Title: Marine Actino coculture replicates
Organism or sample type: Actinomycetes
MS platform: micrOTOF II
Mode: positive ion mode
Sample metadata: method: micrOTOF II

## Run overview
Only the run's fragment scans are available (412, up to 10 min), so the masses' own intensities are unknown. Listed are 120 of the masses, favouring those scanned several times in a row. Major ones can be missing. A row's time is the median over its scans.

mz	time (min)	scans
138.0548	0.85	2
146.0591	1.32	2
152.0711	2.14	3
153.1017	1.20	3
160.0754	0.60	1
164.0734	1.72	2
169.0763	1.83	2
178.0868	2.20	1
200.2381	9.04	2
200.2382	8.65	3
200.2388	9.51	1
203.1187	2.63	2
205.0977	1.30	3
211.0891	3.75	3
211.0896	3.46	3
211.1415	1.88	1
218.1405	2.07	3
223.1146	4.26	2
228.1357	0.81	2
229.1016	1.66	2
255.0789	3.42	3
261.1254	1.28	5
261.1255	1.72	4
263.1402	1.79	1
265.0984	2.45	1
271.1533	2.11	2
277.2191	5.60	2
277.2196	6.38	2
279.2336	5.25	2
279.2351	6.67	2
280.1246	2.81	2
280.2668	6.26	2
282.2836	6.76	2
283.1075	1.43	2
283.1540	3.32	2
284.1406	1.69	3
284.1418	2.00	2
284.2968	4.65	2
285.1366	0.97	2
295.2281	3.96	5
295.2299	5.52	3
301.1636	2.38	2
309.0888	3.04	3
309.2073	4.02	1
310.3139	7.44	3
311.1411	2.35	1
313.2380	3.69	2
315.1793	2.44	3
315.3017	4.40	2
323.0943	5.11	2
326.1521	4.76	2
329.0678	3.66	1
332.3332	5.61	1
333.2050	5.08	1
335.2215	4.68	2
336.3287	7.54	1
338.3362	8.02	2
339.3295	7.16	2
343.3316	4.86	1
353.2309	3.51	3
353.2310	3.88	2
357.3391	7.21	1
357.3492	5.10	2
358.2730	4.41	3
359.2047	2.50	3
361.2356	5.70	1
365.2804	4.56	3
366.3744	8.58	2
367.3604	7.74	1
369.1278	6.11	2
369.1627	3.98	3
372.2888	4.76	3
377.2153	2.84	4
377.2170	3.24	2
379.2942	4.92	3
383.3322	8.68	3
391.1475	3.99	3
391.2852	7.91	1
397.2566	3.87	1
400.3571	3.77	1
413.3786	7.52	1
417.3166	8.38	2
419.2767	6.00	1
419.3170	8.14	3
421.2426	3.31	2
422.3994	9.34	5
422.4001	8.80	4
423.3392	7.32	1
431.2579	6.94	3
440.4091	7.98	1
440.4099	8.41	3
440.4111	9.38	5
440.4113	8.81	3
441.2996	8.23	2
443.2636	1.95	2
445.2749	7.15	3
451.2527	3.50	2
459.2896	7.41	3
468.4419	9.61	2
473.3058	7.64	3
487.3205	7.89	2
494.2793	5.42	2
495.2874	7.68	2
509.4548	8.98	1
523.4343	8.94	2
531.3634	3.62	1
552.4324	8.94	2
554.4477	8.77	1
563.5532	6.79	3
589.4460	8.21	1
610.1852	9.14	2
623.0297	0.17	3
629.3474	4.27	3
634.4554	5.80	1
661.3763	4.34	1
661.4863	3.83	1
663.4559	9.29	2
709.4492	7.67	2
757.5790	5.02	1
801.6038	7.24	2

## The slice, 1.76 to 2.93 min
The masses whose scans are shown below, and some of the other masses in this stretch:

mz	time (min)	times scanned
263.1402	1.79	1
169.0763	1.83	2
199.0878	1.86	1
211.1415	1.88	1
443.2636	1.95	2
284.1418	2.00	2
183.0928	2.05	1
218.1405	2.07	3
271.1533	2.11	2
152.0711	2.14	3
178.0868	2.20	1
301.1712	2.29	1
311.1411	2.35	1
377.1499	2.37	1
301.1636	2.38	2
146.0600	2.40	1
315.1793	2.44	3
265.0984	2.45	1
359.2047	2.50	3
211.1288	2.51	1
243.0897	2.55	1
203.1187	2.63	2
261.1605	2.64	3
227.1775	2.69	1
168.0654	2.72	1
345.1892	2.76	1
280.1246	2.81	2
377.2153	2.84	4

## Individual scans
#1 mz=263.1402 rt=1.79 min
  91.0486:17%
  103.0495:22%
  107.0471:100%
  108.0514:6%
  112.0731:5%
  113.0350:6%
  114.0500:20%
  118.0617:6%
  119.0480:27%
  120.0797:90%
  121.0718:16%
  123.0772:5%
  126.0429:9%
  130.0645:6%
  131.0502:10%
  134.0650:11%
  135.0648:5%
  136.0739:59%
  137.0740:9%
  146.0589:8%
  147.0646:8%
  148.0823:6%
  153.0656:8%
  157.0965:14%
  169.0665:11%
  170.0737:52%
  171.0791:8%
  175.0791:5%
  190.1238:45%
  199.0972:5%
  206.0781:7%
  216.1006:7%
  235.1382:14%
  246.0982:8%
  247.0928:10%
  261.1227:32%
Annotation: Best ion formula, uncertain: C14H19N2O3+.
Peaks: 216.1006 C13H14NO2+ loss of CH5NO; 190.1238 C12H16NO+ loss of C2H3NO2; 169.0665 C12H9O+; 157.0965 C7H13N2O2+; 153.0656 C7H9N2O2+; 146.0589 C9H8NO+; 136.0739 C8H10NO+; 131.0502 C9H7O+; 130.0645 C9H8N+; 120.0797 C8H10N+; 119.0480 C8H7O+; 113.0350 C4H5N2O2+; 103.0495 C3H7N2O2+; 91.0486 C2H7N2O2+

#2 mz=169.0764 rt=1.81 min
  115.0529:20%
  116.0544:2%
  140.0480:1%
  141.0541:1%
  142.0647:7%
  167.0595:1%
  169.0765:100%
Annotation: [M+H]+ of C11H8N2; best candidate, uncertain: Norharman, c1ccc2c(c1)[nH]c1cnccc12.
Peaks: 169.0765 C11H9N2+ (precursor); 142.0647 C10H8N+ loss of HCN; 140.0480 C10H6N+ loss of CH3N; 115.0529 C9H7+ loss of C2H2N2
Structure candidates for C11H8N2 [M+H]+, most likely first: Norharman, c1ccc2c(c1)[nH]c1cnccc12 (53%); 5-Carboline, c1ccc2c(c1)[nH]c1ccncc12 (4%); none of these (43%)

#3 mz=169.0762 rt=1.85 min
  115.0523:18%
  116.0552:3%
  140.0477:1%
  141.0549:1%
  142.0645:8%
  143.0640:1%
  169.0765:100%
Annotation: [M+H]+ of C11H8N2; best candidate, uncertain: Norharman, c1ccc2c(c1)[nH]c1cnccc12.

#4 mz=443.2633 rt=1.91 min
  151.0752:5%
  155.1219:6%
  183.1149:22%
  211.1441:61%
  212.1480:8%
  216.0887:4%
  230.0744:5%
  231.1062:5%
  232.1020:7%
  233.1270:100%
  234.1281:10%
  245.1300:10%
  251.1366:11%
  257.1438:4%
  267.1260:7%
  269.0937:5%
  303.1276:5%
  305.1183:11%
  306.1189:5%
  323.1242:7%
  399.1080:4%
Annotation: Best ion formula, uncertain: C22H36N4NaO4+. A better scan would help confirm this.
Peaks: 151.0752 C9H11O2+

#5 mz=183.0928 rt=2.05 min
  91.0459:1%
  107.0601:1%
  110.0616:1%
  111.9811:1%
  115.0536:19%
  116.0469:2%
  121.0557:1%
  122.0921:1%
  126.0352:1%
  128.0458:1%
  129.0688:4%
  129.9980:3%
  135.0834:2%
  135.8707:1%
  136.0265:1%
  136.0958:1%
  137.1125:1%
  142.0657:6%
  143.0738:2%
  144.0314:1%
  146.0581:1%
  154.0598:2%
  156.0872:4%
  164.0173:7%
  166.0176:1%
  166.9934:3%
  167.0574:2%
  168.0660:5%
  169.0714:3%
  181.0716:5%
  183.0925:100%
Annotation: [M+H]+ of C12H10N2; best candidate, uncertain: Harman, Cc1nccc2c1[nH]c1ccccc12.

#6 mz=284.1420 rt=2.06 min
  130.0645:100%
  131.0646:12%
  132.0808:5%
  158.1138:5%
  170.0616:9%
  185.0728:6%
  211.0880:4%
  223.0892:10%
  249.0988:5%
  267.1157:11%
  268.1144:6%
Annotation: [M+H]+ of C16H17N3O2; a weak lead is cyclo(L-Trp-L-Pro), O=C1NC(Cc2c[nH]c3ccccc23)C(=O)N2CCCC12 or something close to it.
Peaks: 267.1157 C16H15N2O2+ loss of NH3; 211.0880 C13H11N2O+ loss of C3H7NO; 185.0728 C11H9N2O+ loss of C5H9NO; 170.0616 C11H8NO+; 132.0808 C9H10N+; 130.0645 C9H8N+

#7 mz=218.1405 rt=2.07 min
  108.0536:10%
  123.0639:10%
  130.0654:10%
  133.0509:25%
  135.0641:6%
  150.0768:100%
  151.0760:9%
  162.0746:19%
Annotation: Ion C11H16N5+, likely [M+H]+ of C11H15N5; structure open. A better scan would help confirm this.
Peaks: 150.0768 C6H8N5+ loss of C5H8; 133.0509 C6H5N4+ loss of C5H11N; 130.0654 C9H8N+ loss of C2H8N4
Structure candidates for C11H15N5 [M+H]+, most likely first: CC(C)=CCNc1ncnc2c1cnn2C (24%); 9-methyl-N-(3-methylbut-2-enyl)purin-6-amine, CC(C)=CCNc1ncnc2c1ncn2C (20%); 7-methyl-N-(3-methylbut-2-enyl)purin-6-amine, CC(C)=CCNc1ncnc2ncn(C)c12 (4%); none of these (52%)

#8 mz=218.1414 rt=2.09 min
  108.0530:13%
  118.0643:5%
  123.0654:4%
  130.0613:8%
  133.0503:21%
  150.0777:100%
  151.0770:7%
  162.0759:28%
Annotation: Ion C11H16N5+, likely [M+H]+ of C11H15N5; structure open. A better scan would help confirm this.
Peaks: 162.0759 C7H8N5+ loss of C4H8; 150.0777 C6H8N5+ loss of C5H8; 133.0503 C6H5N4+ loss of C5H11N; 123.0654 C5H7N4+ loss of C6H9N; 118.0643 C8H8N+
Structure candidates for C11H15N5 [M+H]+, most likely first: CC(C)=CCNc1ncnc2c1cnn2C (24%); 9-methyl-N-(3-methylbut-2-enyl)purin-6-amine, CC(C)=CCNc1ncnc2c1ncn2C (20%); 7-methyl-N-(3-methylbut-2-enyl)purin-6-amine, CC(C)=CCNc1ncnc2ncn(C)c12 (4%); none of these (52%)

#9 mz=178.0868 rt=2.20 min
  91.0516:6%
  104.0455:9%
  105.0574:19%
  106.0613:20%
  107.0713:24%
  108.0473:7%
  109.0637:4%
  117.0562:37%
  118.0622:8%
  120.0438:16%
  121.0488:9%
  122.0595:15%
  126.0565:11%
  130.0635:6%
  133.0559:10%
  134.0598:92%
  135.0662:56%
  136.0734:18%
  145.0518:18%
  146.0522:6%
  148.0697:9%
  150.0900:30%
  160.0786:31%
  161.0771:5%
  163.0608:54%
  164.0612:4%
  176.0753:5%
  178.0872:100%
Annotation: Ion C10H12NO2+, likely [M+H]+ of C10H11NO2; structure open.
Peaks: 178.0872 C10H12NO2+ (precursor); 150.0900 C9H12NO+ loss of CO; 134.0598 C8H8NO+ loss of C2H4O; 130.0635 C9H8N+ loss of CH4O2; 126.0565 C6H8NO2+ loss of C4H4; 122.0595 C7H8NO+ loss of C3H4O; 120.0438 C7H6NO+ loss of C3H6O; 109.0637 C7H9O+ loss of C3H3NO

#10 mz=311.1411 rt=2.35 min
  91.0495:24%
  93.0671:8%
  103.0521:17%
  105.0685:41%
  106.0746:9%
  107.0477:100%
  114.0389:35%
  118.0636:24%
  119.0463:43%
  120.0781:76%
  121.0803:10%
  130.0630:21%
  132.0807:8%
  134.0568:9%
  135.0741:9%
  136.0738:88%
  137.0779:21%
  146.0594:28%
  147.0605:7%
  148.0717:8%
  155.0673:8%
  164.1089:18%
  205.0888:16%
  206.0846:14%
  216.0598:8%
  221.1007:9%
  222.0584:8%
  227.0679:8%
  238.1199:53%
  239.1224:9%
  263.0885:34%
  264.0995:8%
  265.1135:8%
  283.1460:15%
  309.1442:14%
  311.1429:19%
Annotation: [M+H]+ of C18H18N2O3; probably cyclo(L-Tyr-Phe), O=C1NC(Cc2ccc(O)cc2)C(=O)NC1Cc1ccccc1 or a near isomer.
Peaks: 283.1460 C17H19N2O2+ loss of CO; 264.0995 C17H14NO2+ loss of CH5NO; 238.1199 C16H16NO+ loss of C2H3NO2; 227.0679 C14H11O3+ loss of C4H8N2; 164.1089 C10H14NO+; 146.0594 C9H8NO+; 132.0807 C9H10N+; 119.0463 C3H7N2O3+; 118.0636 C8H8N+; 107.0477 C7H7O+; 105.0685 C8H9+; 93.0671 C2H9N2O2+; 91.0495 C2H7N2O2+

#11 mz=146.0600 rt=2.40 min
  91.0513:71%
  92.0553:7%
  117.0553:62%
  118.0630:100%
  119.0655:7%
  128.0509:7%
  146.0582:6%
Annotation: Composition C9H8NO+; not identified further. Some main peaks are unassigned, so the spectrum may be mixed.

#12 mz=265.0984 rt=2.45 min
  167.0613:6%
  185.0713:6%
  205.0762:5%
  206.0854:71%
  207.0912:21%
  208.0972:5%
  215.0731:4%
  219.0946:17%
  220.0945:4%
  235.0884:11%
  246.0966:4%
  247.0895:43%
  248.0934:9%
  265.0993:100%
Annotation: [M+H]+ of C16H12N2O2, probably Perlolyrine, OCc1ccc(-c2nccc3c2[nH]c2ccccc23)o1.
Peaks: 247.0895 C16H11N2O+ loss of H2O; 235.0884 C15H11N2O+ loss of CH2O; 205.0762 C14H9N2+ loss of C2H4O2; 185.0713 C11H9N2O+ loss of C5H4O; 167.0613 C11H7N2+ loss of C5H6O2
Structure candidates for C16H12N2O2 [M+H]+, most likely first: Perlolyrine, OCc1ccc(-c2nccc3c2[nH]c2ccccc23)o1 (73%); none of these (27%)

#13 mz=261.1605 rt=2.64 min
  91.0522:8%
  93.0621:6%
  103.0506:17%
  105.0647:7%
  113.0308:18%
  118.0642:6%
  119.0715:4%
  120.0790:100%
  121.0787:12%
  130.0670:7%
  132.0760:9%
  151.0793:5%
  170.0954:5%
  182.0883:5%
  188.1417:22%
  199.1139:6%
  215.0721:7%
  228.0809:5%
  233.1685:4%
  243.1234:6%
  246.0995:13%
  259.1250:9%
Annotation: Best ion formula, uncertain: C15H21N2O2+.
Peaks: 199.1139 C14H15O+ loss of CH6N2O; 188.1417 C13H18N+ loss of C2H3NO2; 170.0954 C12H12N+ loss of C3H9NO2; 120.0790 C8H10N+; 118.0642 C8H8N+; 105.0647 C3H9N2O2+; 103.0506 C3H7N2O2+

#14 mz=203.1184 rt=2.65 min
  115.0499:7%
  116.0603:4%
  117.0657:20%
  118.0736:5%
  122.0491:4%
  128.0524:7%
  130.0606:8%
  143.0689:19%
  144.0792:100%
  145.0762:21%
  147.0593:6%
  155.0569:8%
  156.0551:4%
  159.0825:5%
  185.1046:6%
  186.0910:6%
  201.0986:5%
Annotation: [M+H]+ of C12H14N2O, probably N-Acetyltryptamine, CC(=O)NCCc1c[nH]c2ccccc12.
Peaks: 186.0910 C12H12NO+ loss of NH3; 145.0762 C9H9N2+ loss of C3H6O; 144.0792 C10H10N+ loss of C2H5NO
Structure candidates for C12H14N2O [M+H]+, most likely first: N-Acetyltryptamine, CC(=O)NCCc1c[nH]c2ccccc12 (88%); none of these (12%)

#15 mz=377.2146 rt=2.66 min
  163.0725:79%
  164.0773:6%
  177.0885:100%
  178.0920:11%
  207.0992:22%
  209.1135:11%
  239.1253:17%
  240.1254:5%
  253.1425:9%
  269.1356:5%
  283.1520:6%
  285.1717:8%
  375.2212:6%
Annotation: [M+H]+ of C14H28N6O6, probably COCN(CO)c1nc(N(COC)COC)nc(N(COC)COC)n1.
Peaks: 283.1520 C11H19N6O3+; 209.1135 C7H17N2O5+
Structure candidates for C14H28N6O6 [M+H]+, most likely first: COCN(CO)c1nc(N(COC)COC)nc(N(COC)COC)n1 (84%); COCN(COC)c1nc(N(COC)COC)nc(N(COC)OC)n1 (3%); none of these (13%)

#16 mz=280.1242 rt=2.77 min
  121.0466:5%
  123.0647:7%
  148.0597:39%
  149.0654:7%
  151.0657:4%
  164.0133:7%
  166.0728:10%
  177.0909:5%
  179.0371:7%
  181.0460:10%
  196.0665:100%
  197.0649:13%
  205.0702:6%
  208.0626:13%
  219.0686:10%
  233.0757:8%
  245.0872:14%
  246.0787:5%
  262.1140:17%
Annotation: Ion C12H18N5OS+, likely [M+H]+ of C12H17N5OS; structure open. Class: Imidazopyrimidines. A better scan would help confirm this.
Peaks: 262.1140 C12H16N5S+ loss of H2O; 246.0787 C11H12N5S+; 245.0872 C12H13N4S+ loss of H2O + NH3; 219.0686 C10H11N4S+ loss of C2H7NO; 179.0371 C7H7N4S+; 166.0728 C6H8N5O+; 123.0647 C5H7N4+

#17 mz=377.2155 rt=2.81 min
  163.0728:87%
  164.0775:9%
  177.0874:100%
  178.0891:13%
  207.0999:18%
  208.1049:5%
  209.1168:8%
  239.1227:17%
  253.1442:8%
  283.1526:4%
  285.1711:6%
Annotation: [M+H]+ of C14H28N6O6, probably COCN(CO)c1nc(N(COC)COC)nc(N(COC)COC)n1.
Peaks: 283.1526 C11H19N6O3+; 239.1227 C8H19N2O6+
Structure candidates for C14H28N6O6 [M+H]+, most likely first: COCN(CO)c1nc(N(COC)COC)nc(N(COC)COC)n1 (85%); COCN(COC)c1nc(N(COC)COC)nc(N(COC)OC)n1 (3%); none of these (12%)

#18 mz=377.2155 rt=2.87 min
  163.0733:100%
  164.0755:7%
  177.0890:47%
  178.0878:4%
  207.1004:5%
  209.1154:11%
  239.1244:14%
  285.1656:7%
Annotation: [M+H]+ of C14H28N6O6, probably COCN(CO)c1nc(N(COC)COC)nc(N(COC)COC)n1.
Peaks: 285.1656 C11H21N6O3+ loss of C3H8O3; 239.1244 C8H19N2O6+; 178.0878 C10H12NO2+; 163.0733 C6H7N6+
Structure candidates for C14H28N6O6 [M+H]+, most likely first: COCN(CO)c1nc(N(COC)COC)nc(N(COC)COC)n1 (86%); COCN(COC)c1nc(N(COC)COC)nc(N(COC)OC)n1 (3%); none of these (11%)

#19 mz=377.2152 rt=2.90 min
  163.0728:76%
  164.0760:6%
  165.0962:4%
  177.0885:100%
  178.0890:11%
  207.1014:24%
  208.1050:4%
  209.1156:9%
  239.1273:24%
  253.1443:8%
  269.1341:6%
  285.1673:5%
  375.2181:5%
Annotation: [M+H]+ of C14H28N6O6, probably COCN(CO)c1nc(N(COC)COC)nc(N(COC)COC)n1. Class: Organonitrogen compounds.
Peaks: 285.1673 C11H21N6O3+ loss of C3H8O3
Structure candidates for C14H28N6O6 [M+H]+, most likely first: COCN(CO)c1nc(N(COC)COC)nc(N(COC)COC)n1 (84%); COCN(COC)c1nc(N(COC)COC)nc(N(COC)OC)n1 (3%); none of these (13%)

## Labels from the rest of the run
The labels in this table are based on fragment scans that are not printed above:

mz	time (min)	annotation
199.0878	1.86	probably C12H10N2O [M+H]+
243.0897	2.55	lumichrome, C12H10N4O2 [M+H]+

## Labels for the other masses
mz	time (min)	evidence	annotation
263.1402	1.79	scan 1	tentatively C14H19N2O3+
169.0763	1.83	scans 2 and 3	tentatively Norharman, C11H8N2 [M+H]+
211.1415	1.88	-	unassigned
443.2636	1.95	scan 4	tentatively C22H36N4NaO4+
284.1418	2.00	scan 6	tentatively cyclo(L-Trp-L-Pro) or an isomer, C16H17N3O2 [M+H]+
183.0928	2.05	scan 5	tentatively Harman, C12H10N2 [M+H]+
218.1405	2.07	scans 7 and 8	probably C11H15N5 [M+H]+
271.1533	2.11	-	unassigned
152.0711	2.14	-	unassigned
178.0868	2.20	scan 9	probably C10H11NO2 [M+H]+
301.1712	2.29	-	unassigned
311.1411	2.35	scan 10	likely cyclo(L-Tyr-Phe) or an isomer, C18H18N2O3 [M+H]+
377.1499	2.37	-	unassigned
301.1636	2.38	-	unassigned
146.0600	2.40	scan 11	probably C9H8NO+ (the spectrum may be mixed)
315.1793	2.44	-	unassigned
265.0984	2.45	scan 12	likely Perlolyrine, C16H12N2O2 [M+H]+
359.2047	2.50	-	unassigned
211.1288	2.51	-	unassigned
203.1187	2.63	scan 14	likely N-Acetyltryptamine, C12H14N2O [M+H]+
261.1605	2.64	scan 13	tentatively C15H21N2O2+
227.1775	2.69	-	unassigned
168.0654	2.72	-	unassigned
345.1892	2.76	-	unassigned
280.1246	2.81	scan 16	probably C12H17N5OS [M+H]+
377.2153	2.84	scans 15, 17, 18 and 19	likely COCN(CO)c1nc(N(COC)COC)nc(N(COC)COC)n1, C14H28N6O6 [M+H]+, usually a lab contaminant